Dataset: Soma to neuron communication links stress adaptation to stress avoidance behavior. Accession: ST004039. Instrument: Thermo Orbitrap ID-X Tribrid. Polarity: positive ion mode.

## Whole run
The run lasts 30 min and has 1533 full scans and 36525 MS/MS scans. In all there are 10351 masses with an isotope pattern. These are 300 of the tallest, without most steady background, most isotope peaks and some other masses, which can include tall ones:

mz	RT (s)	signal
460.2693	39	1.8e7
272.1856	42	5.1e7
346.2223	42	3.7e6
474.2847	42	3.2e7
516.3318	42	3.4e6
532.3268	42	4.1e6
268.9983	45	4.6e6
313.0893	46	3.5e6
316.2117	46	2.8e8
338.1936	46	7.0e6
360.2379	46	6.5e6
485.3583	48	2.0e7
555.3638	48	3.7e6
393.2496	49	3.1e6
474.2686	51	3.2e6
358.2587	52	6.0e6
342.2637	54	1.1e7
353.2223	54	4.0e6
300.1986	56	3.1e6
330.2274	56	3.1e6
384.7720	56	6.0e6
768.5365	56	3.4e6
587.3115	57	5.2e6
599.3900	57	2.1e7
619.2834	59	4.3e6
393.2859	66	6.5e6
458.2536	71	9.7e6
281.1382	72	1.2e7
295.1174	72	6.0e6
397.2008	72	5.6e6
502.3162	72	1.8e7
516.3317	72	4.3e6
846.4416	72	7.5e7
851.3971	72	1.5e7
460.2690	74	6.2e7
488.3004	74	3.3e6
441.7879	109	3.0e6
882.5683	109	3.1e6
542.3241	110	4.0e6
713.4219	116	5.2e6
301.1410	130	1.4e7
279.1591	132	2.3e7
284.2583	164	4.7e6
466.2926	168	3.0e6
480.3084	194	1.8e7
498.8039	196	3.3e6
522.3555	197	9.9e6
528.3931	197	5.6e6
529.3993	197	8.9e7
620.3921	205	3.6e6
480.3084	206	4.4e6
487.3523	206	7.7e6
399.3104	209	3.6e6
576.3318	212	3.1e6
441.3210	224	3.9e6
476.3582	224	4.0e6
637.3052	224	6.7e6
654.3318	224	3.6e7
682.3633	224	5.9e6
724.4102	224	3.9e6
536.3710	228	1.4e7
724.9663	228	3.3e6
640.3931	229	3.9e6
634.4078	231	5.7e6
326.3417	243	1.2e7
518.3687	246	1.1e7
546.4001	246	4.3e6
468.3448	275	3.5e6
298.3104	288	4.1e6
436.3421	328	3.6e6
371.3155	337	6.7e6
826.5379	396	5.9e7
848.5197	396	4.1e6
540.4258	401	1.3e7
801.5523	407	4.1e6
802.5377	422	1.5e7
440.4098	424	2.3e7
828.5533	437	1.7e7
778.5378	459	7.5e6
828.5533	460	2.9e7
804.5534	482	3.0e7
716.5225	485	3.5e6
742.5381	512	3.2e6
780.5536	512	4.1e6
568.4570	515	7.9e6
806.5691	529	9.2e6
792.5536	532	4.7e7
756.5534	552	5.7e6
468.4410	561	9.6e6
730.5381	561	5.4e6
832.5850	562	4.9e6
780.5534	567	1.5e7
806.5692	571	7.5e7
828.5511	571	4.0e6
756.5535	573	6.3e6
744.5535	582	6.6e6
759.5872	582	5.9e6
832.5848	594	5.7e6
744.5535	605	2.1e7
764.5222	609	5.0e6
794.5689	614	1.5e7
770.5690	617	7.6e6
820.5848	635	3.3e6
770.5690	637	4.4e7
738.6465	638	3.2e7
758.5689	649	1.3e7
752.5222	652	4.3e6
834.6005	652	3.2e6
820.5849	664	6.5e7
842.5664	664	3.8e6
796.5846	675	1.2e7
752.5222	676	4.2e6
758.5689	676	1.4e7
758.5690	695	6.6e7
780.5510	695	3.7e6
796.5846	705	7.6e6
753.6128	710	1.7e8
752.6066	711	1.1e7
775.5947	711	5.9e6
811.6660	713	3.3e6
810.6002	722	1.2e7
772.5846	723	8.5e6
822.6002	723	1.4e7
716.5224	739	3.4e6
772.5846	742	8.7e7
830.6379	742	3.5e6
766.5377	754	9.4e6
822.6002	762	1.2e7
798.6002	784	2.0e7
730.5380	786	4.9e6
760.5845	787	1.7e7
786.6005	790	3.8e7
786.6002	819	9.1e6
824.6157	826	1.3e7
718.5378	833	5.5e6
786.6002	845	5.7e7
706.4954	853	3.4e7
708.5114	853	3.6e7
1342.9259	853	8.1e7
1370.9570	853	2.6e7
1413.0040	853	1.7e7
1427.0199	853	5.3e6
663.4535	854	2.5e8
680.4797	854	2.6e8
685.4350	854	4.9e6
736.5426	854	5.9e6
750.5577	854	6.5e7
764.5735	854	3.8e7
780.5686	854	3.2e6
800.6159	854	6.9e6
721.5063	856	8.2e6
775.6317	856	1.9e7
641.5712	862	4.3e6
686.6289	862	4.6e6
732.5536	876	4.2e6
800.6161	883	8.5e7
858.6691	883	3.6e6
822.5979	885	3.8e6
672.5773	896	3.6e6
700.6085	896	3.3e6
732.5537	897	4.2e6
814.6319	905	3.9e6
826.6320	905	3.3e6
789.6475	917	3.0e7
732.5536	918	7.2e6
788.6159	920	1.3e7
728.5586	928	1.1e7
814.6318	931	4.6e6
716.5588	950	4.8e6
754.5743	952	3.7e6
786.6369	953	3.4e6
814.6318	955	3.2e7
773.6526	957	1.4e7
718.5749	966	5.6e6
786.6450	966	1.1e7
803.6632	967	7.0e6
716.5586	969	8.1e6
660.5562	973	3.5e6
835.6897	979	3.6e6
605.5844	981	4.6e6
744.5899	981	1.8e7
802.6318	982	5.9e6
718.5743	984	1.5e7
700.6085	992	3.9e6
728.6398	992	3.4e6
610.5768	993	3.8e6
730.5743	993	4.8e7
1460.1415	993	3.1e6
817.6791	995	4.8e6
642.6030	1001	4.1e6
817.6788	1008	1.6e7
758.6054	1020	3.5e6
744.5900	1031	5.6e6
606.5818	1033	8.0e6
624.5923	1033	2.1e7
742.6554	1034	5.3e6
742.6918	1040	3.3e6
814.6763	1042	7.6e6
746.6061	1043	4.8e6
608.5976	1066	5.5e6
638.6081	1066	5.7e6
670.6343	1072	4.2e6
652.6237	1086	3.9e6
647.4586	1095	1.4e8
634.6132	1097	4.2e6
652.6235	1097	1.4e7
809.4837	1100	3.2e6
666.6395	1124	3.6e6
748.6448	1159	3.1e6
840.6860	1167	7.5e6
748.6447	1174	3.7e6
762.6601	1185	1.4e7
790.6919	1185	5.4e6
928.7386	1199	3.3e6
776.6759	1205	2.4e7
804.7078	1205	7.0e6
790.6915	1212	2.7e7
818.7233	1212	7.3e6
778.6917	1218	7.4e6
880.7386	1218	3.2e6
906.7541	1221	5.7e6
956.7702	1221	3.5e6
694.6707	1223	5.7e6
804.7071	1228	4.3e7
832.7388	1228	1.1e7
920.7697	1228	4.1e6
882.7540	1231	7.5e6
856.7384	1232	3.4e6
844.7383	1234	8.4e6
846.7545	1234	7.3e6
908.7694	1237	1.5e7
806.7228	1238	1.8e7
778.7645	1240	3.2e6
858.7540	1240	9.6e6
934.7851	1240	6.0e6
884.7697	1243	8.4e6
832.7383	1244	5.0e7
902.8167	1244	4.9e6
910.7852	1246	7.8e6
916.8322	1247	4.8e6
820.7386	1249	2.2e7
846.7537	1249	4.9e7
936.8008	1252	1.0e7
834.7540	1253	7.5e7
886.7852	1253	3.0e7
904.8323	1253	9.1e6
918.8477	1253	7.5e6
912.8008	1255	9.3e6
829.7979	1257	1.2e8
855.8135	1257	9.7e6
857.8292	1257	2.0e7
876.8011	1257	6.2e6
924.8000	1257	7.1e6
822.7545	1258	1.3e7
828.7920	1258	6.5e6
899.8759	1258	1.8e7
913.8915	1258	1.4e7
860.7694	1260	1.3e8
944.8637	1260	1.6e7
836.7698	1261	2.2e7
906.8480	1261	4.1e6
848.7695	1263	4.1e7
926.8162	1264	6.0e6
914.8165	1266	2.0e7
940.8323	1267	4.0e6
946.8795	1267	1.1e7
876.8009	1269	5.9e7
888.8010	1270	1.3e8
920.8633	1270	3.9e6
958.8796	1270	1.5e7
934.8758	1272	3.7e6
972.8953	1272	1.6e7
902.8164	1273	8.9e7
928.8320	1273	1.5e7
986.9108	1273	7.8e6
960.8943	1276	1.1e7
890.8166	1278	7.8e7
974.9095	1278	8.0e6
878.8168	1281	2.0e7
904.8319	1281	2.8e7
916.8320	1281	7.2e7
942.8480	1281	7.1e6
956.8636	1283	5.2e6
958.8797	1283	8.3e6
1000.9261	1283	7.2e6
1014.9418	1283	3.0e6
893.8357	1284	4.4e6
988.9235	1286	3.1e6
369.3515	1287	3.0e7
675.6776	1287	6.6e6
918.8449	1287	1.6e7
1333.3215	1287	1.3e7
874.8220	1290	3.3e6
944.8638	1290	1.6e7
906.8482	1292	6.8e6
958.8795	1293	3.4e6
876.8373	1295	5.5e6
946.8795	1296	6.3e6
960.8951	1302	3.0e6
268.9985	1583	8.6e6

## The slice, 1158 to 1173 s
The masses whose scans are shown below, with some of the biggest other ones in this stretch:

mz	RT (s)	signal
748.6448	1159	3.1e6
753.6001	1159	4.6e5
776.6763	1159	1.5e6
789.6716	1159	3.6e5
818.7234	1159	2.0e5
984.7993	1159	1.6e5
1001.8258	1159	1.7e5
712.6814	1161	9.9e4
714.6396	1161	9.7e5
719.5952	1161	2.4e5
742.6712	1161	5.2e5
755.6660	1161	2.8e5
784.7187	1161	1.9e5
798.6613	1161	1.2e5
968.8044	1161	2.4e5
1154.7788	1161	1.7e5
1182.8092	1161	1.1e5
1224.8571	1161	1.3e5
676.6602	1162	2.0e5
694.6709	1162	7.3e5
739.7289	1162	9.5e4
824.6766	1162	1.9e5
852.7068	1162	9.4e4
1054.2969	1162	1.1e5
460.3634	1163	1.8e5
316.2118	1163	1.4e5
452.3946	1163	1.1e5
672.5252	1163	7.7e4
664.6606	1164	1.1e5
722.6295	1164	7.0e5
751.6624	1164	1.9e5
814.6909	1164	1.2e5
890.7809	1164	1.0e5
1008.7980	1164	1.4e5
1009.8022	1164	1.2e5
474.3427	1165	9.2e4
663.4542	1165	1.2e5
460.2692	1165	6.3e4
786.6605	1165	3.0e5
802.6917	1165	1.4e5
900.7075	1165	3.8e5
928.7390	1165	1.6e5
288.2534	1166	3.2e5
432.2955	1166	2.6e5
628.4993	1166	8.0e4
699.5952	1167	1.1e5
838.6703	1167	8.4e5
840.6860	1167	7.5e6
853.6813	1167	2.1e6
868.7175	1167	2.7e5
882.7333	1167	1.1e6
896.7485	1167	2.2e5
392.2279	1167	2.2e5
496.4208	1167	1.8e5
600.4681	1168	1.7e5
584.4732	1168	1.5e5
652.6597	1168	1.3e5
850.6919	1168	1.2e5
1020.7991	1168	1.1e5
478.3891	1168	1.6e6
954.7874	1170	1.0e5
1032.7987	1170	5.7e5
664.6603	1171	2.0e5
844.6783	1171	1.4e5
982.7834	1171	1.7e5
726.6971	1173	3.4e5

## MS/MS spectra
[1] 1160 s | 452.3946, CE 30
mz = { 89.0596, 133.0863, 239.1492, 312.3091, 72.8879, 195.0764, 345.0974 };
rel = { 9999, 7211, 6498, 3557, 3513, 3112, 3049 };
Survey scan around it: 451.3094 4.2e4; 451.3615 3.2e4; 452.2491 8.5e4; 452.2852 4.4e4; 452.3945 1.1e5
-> C24H54NO6+; most likely C24H50O6 as [M+NH4]+. No structure assigned. (p = 0.93).
Assigned peaks: 239.1492 = C10H23O6+

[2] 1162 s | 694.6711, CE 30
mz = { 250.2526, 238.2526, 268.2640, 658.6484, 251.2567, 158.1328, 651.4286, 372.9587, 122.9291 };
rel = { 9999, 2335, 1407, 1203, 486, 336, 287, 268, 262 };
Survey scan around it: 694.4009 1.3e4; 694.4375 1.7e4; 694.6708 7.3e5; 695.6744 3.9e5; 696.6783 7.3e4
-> C44H88NO4+; most likely C44H87NO4 as [M+H]+. No structure assigned. (p = 0.99). Class: Sphingolipids.
Assigned peaks: 658.6484 = C44H84NO2+ loss of 2 H2O; 268.2640 = C17H34NO+; 250.2526 = C17H32N+; 238.2526 = C16H32N+

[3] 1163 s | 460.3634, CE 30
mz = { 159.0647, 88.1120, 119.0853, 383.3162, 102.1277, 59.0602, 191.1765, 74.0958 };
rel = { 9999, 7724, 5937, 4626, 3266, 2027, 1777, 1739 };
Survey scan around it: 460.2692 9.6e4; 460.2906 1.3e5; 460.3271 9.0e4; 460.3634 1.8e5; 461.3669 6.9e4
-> Ion formula C25H50NO6+; adduct and structure open. (p = 0.96).
Assigned peaks: 383.3162 = C23H43O4+ loss of C2H7NO2; 159.0647 = C7H11O4+; 119.0853 = C9H11+

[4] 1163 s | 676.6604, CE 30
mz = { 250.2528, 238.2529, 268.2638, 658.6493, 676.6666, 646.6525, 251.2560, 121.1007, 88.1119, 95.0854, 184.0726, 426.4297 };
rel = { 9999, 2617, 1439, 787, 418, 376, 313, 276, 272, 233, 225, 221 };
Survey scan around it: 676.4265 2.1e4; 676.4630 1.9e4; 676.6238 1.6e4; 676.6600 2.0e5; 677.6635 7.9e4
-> A weak lead: Cer 44:2;O2, C44H85NO3, [M+H]+. (p = 0.58).
Assigned peaks: 676.6666 = C44H86NO3+ (precursor); 658.6493 = C44H84NO2+ loss of H2O; 268.2638 = C17H34NO+; 250.2528 = C17H32N+; 238.2529 = C16H32N+

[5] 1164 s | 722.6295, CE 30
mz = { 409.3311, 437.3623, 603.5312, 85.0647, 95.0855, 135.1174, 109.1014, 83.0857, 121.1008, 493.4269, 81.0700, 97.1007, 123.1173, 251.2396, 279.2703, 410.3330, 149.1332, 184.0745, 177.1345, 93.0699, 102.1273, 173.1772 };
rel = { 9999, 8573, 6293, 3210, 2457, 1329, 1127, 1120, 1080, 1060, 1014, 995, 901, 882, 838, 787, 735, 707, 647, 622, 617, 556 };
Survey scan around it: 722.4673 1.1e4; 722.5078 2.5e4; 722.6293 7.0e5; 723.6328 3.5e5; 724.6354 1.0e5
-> Best ion formula, uncertain: C44H84NO6+.
Assigned peaks: 437.3623 = C27H49O4+; 409.3311 = C25H45O4+; 149.1332 = C11H17+; 135.1174 = C10H15+; 123.1173 = C9H15+; 121.1008 = C9H13+; 109.1014 = C8H13+; 97.1007 = C7H13+; 95.0855 = C7H11+; 93.0699 = C7H9+; 85.0647 = C5H9O+; 83.0857 = C6H11+; 81.0700 = C6H9+

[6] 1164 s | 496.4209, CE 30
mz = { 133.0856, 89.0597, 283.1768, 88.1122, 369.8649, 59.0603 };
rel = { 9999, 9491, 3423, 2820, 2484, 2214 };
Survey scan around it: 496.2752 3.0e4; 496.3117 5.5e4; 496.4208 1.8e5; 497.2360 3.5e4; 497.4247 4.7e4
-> Ion formula C26H58NO7+; adduct and structure open. (p = 0.92)

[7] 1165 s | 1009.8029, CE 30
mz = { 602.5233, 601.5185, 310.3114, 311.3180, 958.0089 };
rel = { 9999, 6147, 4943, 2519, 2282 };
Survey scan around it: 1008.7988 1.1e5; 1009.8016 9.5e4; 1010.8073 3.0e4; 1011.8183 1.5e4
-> Ion formula C59H111NO9P+; adduct and structure open. The selected precursor is its M+1 isotope peak.

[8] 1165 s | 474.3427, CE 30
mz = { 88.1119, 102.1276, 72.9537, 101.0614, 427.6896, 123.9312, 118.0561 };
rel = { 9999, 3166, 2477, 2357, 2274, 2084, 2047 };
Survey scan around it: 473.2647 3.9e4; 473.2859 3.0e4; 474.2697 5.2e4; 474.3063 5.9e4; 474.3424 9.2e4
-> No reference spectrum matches. Tentative formulas, best first: C25H48NO7+, score 0.20. Fragments with one fitting formula: 102.1276 C6H16N+, 88.1119 C5H14N+. The spectrum may be mixed.

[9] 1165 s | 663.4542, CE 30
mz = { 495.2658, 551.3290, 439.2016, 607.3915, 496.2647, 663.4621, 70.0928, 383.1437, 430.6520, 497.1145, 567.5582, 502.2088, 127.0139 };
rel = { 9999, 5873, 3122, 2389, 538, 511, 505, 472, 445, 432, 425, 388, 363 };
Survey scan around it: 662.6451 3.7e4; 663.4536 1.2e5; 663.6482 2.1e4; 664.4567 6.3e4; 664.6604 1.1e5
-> Level 2: Tris(2,4-di-tert-butylphenyl)phosphate | C42H63O4P | [M+H]+ | CC(C)(C)c1ccc(OP(=O)(Oc2ccc(C(C)(C)C)cc2C(C)(C)C)Oc2ccc(C(C)(C)C)cc2C(C)(C)C)c(C(C)(C)C)c1 No standard was run, so an isomer is possible.
Assigned peaks: 607.3915 = C38H56O4P+ loss of C4H8; 551.3290 = C34H48O4P+ loss of C8H16; 495.2658 = C30H40O4P+ loss of C12H24; 439.2016 = C26H32O4P+

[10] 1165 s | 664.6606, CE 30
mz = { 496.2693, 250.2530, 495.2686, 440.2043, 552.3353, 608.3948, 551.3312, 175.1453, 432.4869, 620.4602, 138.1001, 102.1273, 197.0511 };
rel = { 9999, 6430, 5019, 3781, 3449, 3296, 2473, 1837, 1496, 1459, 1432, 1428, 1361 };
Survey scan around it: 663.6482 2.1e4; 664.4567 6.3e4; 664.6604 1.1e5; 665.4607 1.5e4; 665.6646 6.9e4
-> Ion formula C43H86NO3+; adduct and structure open. Much of the strong signal is not assigned to this ion.

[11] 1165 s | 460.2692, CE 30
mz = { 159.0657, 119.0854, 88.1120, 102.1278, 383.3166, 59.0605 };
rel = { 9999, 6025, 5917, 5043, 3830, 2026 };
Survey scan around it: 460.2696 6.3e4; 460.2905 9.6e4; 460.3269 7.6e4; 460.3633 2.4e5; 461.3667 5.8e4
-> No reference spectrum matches. Formula: undetermined. Fragments with one fitting formula: 119.0854 C9H11+, 102.1278 C6H16N+, 88.1120 C5H14N+, 59.0605 C2H7N2+. The spectrum may be mixed.

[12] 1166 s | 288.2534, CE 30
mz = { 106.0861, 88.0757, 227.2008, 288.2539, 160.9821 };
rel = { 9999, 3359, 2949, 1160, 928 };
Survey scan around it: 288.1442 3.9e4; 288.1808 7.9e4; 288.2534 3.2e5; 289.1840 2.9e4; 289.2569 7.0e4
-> [M+H]+ of C16H33NO3: Lauryl diethanolamide, CCCCCCCCCCCC(=O)N(CCO)CCO, or an isomer much like it. (p = 0.99).
Structure candidates for C16H33NO3 [M+H]+, most likely first: Lauryl diethanolamide, CCCCCCCCCCCC(=O)N(CCO)CCO 16%; not listed 84%
Assigned peaks: 288.2539 = C16H34NO3+ (precursor); 227.2008 = C14H27O2+ loss of C2H7NO; 106.0861 = C4H12NO2+ loss of C12H22O; 88.0757 = C4H10NO+

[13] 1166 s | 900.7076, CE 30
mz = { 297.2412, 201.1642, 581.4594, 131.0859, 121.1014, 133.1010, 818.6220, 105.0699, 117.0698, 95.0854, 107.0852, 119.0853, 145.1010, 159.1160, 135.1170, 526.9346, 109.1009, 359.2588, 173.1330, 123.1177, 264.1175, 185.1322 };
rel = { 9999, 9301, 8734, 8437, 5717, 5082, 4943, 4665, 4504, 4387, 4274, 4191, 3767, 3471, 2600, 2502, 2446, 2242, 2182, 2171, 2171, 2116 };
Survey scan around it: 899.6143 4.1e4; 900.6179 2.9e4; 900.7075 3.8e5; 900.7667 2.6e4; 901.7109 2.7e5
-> Ion formula C58H94NO6+; adduct and structure open. (p = 1.00).
Assigned peaks: 818.6220 = C56H82O4+•; 581.4594 = C41H59NO+•; 297.2412 = C18H33O3+; 201.1642 = C15H21+; 185.1322 = C14H17+; 173.1330 = C13H17+; 159.1160 = C12H15+; 145.1010 = C11H13+; 135.1170 = C10H15+; 133.1010 = C10H13+; 131.0859 = C10H11+; 121.1014 = C9H13+; 119.0853 = C9H11+; 117.0698 = C9H9+; 109.1009 = C8H13+; 107.0852 = C8H11+; 105.0699 = C8H9+; 95.0854 = C7H11+

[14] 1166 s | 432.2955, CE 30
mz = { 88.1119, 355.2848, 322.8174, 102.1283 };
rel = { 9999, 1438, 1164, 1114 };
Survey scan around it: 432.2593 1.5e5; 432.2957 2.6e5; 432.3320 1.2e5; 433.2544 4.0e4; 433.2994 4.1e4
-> Best ion formula, uncertain: C22H42NO7+. (p = 0.69) The spectrum may be mixed.
Assigned peaks: 355.2848 = C21H39O4+ loss of CH3NO3; 102.1283 = C6H16N+; 88.1119 = C5H14N+

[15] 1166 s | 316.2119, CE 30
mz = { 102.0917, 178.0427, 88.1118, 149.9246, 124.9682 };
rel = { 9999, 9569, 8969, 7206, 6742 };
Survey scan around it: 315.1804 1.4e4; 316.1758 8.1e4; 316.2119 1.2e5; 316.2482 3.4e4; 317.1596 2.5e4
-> Best ion formula, uncertain: C16H30NO5+.

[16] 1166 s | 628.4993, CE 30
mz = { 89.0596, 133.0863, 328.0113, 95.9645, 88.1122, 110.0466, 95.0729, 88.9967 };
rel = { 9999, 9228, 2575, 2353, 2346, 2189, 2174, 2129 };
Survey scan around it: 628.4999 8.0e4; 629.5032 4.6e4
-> Best ion formula, uncertain: C32H70NO10+. (p = 0.69).
Assigned peaks: 133.0863 = C6H13O3+; 89.0596 = C4H9O2+

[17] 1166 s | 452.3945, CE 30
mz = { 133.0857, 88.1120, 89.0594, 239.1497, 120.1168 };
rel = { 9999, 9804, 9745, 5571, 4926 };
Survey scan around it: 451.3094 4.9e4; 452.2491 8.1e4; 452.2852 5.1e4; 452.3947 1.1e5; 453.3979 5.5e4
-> Best ion formula, uncertain: C24H54NO6+. A better scan would help confirm this. (p = 0.78) The spectrum may be mixed.

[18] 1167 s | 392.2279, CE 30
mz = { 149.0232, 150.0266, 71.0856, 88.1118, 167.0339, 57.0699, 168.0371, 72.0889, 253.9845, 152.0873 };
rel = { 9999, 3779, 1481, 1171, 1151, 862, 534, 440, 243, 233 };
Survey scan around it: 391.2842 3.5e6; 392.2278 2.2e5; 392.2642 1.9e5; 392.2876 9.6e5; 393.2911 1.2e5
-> Best ion formula, uncertain: C18H34NO8+. This ion alone may not settle the call. (p = 0.64) The spectrum may be mixed.
Assigned peaks: 167.0339 = C8H7O4+; 149.0232 = C8H5O3+; 88.1118 = C5H14N+; 71.0856 = C5H11+; 57.0699 = C4H9+

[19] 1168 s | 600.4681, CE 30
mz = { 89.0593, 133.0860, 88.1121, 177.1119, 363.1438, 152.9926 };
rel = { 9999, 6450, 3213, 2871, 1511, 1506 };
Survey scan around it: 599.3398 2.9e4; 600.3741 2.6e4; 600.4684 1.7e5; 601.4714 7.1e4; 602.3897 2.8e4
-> Ion formula C30H66NO10+; adduct and structure open. (p = 0.90).
Assigned peaks: 177.1119 = C8H17O4+; 133.0860 = C6H13O3+; 89.0593 = C4H9O2+

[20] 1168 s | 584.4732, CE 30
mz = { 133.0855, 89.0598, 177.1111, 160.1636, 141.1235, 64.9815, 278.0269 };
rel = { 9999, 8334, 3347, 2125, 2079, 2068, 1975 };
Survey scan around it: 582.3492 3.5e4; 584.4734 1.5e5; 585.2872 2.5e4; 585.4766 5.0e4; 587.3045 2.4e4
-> [M+NH4]+ of C30H62O9; a weak lead is CCCCCCCCCCCCCCOCCOCCOCCOCCOCCOCCOCCOCCO or something close to it. (p = 0.57). Class: Organooxygen compounds.
Assigned peaks: 177.1111 = C8H17O4+; 133.0855 = C6H13O3+; 89.0598 = C4H9O2+

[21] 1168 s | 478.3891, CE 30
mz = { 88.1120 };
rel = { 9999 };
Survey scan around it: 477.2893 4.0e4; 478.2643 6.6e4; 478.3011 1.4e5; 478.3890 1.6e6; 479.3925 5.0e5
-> Ion formula C29H52NO4+; adduct and structure open. (p = 0.97).
Assigned peaks: 88.1120 = C5H14N+

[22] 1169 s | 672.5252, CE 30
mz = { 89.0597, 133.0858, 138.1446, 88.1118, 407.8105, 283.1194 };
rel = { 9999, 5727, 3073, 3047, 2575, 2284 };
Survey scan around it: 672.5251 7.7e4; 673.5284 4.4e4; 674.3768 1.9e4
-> Best ion formula, uncertain: C34H74NO11+. (p = 0.64).
Assigned peaks: 133.0858 = C6H13O3+; 89.0597 = C4H9O2+

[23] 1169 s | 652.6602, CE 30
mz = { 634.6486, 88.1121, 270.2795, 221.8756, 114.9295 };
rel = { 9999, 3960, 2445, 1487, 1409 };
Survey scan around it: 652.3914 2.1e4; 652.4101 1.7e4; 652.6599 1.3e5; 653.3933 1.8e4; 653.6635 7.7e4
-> C42H86NO3+; most likely C42H85NO3 as [M+H]+. No structure assigned. (p = 0.97). Class: Sphingolipids.
Assigned peaks: 634.6486 = C42H84NO2+ loss of H2O; 270.2795 = C17H36NO+; 88.1121 = C5H14N+

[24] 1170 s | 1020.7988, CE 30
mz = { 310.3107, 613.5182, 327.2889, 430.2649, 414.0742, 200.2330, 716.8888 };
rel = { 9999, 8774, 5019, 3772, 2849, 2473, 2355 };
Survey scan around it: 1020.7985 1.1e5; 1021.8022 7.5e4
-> Best ion formula, uncertain: C60H111NO9P+. (p = 0.66).
Structure candidates for C60H110NO9P [M+H]+, most likely first: CCC=CCC=CCC=CCC=CCCCCCCC(=O)OCC(COP(=O)(O)OCCNC(=O)CCCCCCCCCCCCCCCCC)OC(=O)CCCCCCCCCCCCCCCC 8%; CCC=CCC=CCC=CCC=CCCCCCCC(=O)OC(COC(=O)CCCCCCCCCCCCCCCC)COP(=O)(O)OCCNC(=O)CCCCCCCCCCCCCCCCC 7%; not listed 85%
Assigned peaks: 613.5182 = C40H69O4+; 327.2889 = C20H39O3+; 310.3107 = C20H40NO+

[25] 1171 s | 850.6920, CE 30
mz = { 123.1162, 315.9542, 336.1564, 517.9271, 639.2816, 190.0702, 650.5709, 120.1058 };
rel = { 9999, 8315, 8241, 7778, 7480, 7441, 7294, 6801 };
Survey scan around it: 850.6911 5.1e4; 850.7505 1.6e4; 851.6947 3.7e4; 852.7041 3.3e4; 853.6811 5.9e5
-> Ion formula C54H92NO6+; adduct and structure open. A better scan would help confirm this. (p = 0.98).
Assigned peaks: 650.5709 = C40H76NO5+; 336.1564 = C18H24O6+•; 190.0702 = C7H12NO5+; 123.1162 = C9H15+

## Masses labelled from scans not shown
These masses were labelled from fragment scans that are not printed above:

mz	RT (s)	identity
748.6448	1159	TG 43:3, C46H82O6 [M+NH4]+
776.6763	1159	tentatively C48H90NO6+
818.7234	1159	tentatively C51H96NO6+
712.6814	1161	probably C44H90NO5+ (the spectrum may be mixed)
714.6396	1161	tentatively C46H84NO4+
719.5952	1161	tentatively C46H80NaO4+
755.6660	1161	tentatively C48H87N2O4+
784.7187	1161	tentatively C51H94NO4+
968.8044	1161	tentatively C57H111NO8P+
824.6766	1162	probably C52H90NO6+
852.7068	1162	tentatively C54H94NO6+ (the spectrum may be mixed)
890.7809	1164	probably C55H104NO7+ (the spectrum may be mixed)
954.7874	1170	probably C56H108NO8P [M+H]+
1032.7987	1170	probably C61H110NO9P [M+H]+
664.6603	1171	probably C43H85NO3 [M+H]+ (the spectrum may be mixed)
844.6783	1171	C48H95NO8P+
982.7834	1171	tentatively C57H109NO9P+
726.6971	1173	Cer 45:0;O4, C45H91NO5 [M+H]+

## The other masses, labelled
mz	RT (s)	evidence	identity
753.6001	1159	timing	probably [M+Na]+ of the molecule that gives 748.6448 (TG 43:3)
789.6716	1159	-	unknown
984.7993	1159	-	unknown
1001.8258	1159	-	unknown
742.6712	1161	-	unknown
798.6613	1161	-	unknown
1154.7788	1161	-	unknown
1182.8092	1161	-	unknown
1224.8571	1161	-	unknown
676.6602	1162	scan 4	tentatively Cer 44:2;O2, C44H85NO3 [M+H]+
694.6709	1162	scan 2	probably C44H87NO4 [M+H]+
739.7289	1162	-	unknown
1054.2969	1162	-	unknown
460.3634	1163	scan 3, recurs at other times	C25H50NO6+ (perhaps background, or a peak's tail)
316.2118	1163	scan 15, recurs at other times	tentatively C16H30NO5+ (perhaps background, or a peak's tail)
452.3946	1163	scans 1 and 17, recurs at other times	probably C24H50O6 [M+NH4]+ (perhaps background, or a peak's tail)
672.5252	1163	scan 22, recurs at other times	tentatively C34H74NO11+ (perhaps background, or a peak's tail)
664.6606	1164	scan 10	probably C43H86NO3+ (the spectrum may be mixed)
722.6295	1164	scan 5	tentatively C44H84NO6+
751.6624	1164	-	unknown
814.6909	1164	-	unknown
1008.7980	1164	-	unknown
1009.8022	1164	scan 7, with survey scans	probably an isotope peak of 1008.7980
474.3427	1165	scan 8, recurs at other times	unknown (perhaps background, or a peak's tail)
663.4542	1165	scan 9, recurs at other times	putatively Tris(2,4-di-tert-butylphenyl)phosphate, C42H63O4P [M+H]+, usually a lab contaminant (perhaps background, or a peak's tail)
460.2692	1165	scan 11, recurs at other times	unknown (perhaps background, or a peak's tail)
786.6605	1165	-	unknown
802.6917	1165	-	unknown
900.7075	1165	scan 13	C58H94NO6+
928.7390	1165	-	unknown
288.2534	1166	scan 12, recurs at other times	Lauryl diethanolamide or an isomer, C16H33NO3 [M+H]+, usually a lab contaminant (perhaps background, or a peak's tail)
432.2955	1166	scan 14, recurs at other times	tentatively C22H42NO7+ (the spectrum may be mixed) (perhaps background, or a peak's tail)
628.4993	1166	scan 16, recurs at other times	tentatively C32H70NO10+ (perhaps background, or a peak's tail)
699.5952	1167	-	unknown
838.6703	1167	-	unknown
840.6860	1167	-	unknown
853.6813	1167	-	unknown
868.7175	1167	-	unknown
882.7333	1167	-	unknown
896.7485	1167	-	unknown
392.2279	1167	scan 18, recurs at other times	tentatively C18H34NO8+ (the spectrum may be mixed) (perhaps background, or a peak's tail)
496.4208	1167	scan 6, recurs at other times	C26H58NO7+ (perhaps background, or a peak's tail)
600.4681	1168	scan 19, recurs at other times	C30H66NO10+ (perhaps background, or a peak's tail)
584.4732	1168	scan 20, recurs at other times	tentatively CCCCCCCCCCCCCCOCCOCCOCCOCCOCCOCCOCCOCCO or an isomer, C30H62O9 [M+NH4]+, usually a lab contaminant (perhaps background, or a peak's tail)
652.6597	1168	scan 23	probably C42H85NO3 [M+H]+
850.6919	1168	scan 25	probably C54H92NO6+
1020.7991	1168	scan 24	tentatively C60H111NO9P+
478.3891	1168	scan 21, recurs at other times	C29H52NO4+ (perhaps background, or a peak's tail)

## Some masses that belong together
- At 1159 s, 2 masses probably come from one molecule, TG 43:3 (C46H82O6): 748.6448 [M+NH4]+ and 753.6001 [M+Na]+.